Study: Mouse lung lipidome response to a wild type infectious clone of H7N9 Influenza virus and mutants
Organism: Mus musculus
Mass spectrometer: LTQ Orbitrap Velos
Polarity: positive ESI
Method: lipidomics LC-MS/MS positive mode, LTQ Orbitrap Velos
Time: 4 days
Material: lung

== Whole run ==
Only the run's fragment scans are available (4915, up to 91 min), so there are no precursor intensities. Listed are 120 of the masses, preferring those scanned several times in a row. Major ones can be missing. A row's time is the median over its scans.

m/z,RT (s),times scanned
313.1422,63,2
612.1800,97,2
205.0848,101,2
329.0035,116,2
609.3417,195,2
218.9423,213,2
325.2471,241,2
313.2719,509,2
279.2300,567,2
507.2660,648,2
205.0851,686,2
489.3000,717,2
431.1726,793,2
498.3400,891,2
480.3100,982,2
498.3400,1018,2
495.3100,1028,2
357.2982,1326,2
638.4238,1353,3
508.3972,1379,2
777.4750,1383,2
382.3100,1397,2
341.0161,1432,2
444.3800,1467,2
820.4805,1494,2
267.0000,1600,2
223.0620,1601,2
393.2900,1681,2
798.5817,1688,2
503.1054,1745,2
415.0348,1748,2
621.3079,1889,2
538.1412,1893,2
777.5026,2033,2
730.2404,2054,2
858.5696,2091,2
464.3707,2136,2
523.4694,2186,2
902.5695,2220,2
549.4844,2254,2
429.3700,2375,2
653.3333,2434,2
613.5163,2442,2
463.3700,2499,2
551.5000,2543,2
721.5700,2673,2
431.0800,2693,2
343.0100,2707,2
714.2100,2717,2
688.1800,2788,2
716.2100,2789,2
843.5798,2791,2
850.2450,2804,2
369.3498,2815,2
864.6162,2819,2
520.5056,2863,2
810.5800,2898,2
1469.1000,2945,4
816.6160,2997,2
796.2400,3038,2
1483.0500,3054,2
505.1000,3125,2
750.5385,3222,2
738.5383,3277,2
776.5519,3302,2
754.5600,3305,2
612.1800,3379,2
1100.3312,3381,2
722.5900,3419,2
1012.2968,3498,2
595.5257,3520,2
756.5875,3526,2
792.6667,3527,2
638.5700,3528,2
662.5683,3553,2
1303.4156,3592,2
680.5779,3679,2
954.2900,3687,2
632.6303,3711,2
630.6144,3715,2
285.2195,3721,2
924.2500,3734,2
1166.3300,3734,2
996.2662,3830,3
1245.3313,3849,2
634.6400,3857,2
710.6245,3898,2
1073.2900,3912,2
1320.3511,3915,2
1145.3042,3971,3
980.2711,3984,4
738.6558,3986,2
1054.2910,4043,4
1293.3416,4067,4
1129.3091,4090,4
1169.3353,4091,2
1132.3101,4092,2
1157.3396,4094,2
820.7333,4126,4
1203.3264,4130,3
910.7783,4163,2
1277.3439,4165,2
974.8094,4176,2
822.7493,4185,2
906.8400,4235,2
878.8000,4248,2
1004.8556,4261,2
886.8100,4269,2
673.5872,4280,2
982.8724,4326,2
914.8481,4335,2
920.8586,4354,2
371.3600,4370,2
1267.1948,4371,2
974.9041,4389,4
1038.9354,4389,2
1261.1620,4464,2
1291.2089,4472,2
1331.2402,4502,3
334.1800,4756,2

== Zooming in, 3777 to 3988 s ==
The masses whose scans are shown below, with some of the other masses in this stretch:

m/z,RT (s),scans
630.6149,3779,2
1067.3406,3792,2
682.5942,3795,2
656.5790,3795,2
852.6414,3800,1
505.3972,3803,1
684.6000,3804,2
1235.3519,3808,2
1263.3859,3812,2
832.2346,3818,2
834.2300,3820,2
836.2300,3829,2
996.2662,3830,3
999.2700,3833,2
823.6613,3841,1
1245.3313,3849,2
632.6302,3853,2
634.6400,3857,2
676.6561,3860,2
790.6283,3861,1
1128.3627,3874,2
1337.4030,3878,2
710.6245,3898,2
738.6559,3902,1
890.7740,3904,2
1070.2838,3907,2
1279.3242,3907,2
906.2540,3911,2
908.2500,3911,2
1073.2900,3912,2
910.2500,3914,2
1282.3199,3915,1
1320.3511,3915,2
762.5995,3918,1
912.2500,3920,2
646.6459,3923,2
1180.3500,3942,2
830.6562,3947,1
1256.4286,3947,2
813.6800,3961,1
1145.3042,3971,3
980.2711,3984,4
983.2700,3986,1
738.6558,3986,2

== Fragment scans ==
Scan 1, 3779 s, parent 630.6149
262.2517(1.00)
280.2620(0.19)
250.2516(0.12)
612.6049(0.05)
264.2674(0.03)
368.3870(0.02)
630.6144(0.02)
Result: The ion is C42H80NO2+. Likely class: Fatty Acyls.
Annotated peaks:
- 250.2516 = C17H32N+
- 262.2517 = C18H32N+
- 280.2620 = C18H34NO+
- 612.6049 = C42H78NO+
- 630.6144 = C42H80NO2+ (precursor)

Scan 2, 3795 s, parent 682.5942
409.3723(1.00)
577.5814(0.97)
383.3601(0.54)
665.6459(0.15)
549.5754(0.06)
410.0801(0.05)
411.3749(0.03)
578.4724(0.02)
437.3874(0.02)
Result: The ion is C41H80NO6+. This scan alone may not settle the call.

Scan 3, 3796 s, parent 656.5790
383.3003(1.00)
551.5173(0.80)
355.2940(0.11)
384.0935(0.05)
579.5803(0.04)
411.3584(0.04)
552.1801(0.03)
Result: The ion is C39H78NO6+. Likely class: Glycerolipids. This scan alone may not settle the call.

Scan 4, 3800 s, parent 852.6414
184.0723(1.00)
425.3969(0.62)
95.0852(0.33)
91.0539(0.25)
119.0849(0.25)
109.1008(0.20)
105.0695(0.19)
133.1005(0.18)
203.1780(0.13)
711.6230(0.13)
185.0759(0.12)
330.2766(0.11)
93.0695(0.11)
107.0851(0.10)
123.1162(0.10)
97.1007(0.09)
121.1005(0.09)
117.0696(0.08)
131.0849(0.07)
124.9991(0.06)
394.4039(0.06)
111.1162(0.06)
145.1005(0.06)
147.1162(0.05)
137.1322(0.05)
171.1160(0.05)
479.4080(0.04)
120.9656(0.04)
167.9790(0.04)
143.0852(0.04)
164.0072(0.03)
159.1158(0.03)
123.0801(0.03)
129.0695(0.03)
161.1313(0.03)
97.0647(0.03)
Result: The ion is C49H91NO8P+.
Annotated peaks:
- 91.0539 = C7H7+
- 93.0695 = C7H9+
- 95.0852 = C7H11+
- 97.1007 = C7H13+
- 105.0695 = C8H9+
- 107.0851 = C8H11+
- 109.1008 = C8H13+
- 111.1162 = C8H15+
- 117.0696 = C9H9+
- 119.0849 = C9H11+
- 121.1005 = C9H13+
- 123.1162 = C9H15+
- 124.9991 = C2H6O4P+
- 131.0849 = C10H11+
- 133.1005 = C10H13+
- 137.1322 = C10H17+
- 145.1005 = C11H13+
- 147.1162 = C11H15+
- 171.1160 = C13H15+
- 184.0723 = C5H15NO4P+
- 203.1780 = C15H23+
- 330.2766 = C22H36NO+
- 394.4039 = C26H52NO+
- 425.3969 = C27H53O3+
- 479.4080 = C30H55O4+
- 711.6230 = C47H83O4+

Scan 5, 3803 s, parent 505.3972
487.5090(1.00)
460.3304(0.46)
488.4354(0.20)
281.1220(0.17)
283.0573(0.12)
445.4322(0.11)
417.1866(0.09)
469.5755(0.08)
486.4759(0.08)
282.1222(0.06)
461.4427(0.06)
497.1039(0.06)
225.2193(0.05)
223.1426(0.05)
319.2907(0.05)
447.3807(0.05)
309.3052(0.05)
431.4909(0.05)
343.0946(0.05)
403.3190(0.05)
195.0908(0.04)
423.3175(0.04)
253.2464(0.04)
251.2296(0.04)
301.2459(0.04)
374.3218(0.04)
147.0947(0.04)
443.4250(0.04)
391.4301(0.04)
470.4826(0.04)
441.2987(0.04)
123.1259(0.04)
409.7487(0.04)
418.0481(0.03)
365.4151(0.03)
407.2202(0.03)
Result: Likely siloxane background ion. This scan alone may not settle the call.

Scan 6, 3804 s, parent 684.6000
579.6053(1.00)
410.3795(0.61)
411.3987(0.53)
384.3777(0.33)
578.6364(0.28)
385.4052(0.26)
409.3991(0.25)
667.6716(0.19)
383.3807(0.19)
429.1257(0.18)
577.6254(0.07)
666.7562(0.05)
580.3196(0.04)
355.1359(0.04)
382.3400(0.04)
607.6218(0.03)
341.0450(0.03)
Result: Likely siloxane background ion. This scan alone may not settle the call.

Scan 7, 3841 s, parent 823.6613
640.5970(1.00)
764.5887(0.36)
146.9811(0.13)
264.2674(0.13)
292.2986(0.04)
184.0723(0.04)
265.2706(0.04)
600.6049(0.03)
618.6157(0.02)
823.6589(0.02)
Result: Likely formula C46H93N2O6P ([M+Na]+, ion C46H93N2NaO6P+). Likely class: Sphingolipids.
Annotated peaks:
- 146.9811 = C2H5NaO4P+
- 264.2674 = C18H34N+
- 292.2986 = C20H38N+
- 764.5887 = C43H84NNaO6P+
- 823.6589 = C46H93N2NaO6P+ (precursor)

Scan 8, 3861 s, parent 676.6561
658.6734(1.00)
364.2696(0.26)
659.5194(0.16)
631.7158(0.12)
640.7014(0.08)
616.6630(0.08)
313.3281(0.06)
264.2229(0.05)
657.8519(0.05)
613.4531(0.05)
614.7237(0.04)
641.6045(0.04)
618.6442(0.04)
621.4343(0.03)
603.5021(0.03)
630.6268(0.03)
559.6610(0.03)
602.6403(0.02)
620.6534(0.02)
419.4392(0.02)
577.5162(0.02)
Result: Tentative composition C44H86NO3+. This scan alone may not settle the call.

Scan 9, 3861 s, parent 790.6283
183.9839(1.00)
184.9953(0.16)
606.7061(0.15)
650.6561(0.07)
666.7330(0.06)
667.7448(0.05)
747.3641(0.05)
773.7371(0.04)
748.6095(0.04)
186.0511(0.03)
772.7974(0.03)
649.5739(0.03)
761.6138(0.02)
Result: Tentative composition C44H89NO8P+. Much of the strong signal is not assigned to this ion.

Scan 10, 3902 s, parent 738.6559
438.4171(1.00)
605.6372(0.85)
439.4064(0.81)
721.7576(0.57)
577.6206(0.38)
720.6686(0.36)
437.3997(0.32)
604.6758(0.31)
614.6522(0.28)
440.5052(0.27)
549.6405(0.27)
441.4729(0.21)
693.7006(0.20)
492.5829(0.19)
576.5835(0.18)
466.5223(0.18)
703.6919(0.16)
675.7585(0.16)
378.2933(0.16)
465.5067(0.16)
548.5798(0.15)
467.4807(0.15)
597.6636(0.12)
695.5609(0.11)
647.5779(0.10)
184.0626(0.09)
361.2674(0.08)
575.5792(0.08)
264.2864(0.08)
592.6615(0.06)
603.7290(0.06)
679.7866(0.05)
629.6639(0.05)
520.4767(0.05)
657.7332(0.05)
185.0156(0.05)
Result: The ion is C45H88NO6+. This scan alone may not settle the call.

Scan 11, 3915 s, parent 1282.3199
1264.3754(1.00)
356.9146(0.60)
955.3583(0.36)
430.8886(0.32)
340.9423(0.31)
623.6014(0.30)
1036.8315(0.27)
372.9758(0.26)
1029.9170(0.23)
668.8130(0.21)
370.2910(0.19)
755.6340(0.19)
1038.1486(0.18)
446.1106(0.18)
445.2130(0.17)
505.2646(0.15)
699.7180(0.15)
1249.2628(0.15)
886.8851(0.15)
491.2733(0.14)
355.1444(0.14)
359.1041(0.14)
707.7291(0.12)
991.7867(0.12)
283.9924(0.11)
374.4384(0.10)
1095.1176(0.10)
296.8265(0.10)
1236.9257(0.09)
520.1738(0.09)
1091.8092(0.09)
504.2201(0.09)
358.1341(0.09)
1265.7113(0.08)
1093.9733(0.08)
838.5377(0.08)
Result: Tentative composition C63H58Cl2N9O17+.

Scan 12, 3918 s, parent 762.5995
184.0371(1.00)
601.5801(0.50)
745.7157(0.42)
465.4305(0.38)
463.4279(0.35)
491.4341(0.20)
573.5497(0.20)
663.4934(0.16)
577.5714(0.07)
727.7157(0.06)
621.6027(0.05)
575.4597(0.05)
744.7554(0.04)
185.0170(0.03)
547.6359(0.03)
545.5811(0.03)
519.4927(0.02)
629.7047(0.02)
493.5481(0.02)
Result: Tentative composition C42H85NO8P+. This scan alone may not settle the call.
Annotated peaks:
- 184.0371 = C4H11NO5P+
- 465.4305 = C30H57O3+
- 663.4934 = C36H72O8P+

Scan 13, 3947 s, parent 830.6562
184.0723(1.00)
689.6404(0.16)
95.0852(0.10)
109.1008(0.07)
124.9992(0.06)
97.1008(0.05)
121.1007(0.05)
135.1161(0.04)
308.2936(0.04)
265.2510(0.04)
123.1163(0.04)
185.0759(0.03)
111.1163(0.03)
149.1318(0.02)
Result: The ion is C47H93NO8P+. Likely class: Glycerophospholipids.
Annotated peaks:
- 95.0852 = C7H11+
- 97.1008 = C7H13+
- 109.1008 = C8H13+
- 121.1007 = C9H13+
- 124.9992 = C2H6O4P+
- 135.1161 = C10H15+
- 184.0723 = C5H15NO4P+
- 308.2936 = C20H38NO+
- 689.6404 = C45H85O4+

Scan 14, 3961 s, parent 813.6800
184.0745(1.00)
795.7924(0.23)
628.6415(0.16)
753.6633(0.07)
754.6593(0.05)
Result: [M+H]+ of SM 42:2;O2, C47H93N2O6P.
Annotated peaks:
- 753.6633 = C45H90N2O4P+

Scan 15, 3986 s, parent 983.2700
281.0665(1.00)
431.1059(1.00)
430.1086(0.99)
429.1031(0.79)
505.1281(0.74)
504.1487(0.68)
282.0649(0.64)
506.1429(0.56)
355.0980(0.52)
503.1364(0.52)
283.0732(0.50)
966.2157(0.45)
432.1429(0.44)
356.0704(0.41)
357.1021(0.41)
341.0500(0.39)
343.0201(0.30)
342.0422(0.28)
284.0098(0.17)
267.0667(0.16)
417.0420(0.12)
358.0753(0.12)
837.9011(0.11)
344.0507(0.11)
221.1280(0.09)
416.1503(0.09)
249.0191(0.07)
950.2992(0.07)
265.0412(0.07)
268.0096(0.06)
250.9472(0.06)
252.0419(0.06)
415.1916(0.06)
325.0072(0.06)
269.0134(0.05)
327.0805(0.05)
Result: Likely siloxane background ion. This scan alone may not settle the call.

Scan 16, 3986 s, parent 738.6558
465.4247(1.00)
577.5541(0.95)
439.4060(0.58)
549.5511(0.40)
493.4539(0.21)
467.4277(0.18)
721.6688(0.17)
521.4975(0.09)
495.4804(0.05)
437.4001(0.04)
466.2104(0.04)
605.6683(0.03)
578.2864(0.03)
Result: The ion is C45H88NO6+. This scan alone may not settle the call.

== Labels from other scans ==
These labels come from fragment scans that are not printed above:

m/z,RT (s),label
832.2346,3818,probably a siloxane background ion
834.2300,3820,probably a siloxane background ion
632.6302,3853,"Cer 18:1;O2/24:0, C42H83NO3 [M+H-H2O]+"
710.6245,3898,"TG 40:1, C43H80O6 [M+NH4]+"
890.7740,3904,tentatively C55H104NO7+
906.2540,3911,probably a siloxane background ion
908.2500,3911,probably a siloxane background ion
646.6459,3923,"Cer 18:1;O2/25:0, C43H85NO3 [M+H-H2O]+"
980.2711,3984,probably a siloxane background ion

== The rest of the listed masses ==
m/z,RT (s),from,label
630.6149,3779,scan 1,C42H80NO2+
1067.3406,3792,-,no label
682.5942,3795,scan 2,probably C41H80NO6+
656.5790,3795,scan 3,probably C39H78NO6+
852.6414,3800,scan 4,C49H91NO8P+
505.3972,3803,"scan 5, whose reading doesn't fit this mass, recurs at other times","no label (perhaps background, or a peak's tail)"
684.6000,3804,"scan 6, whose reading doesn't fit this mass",no label
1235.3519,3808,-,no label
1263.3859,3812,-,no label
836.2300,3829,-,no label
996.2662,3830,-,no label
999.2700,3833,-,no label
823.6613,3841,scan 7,probably C46H93N2O6P [M+Na]+
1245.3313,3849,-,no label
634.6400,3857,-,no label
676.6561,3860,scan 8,tentatively C44H86NO3+
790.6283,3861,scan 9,tentatively C44H89NO8P+ (the spectrum may be mixed)
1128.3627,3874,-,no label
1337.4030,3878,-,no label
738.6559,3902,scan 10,probably C45H88NO6+
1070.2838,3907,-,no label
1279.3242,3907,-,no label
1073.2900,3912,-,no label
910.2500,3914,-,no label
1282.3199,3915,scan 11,tentatively C63H58Cl2N9O17+
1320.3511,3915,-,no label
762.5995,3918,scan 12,tentatively C42H85NO8P+
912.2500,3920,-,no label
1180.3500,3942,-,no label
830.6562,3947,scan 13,C47H93NO8P+
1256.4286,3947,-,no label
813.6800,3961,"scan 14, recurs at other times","SM 42:2;O2, C47H93N2O6P [M+H]+ (perhaps background, or a peak's tail)"
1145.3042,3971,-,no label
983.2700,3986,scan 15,probably a siloxane background ion
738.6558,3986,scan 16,probably C45H88NO6+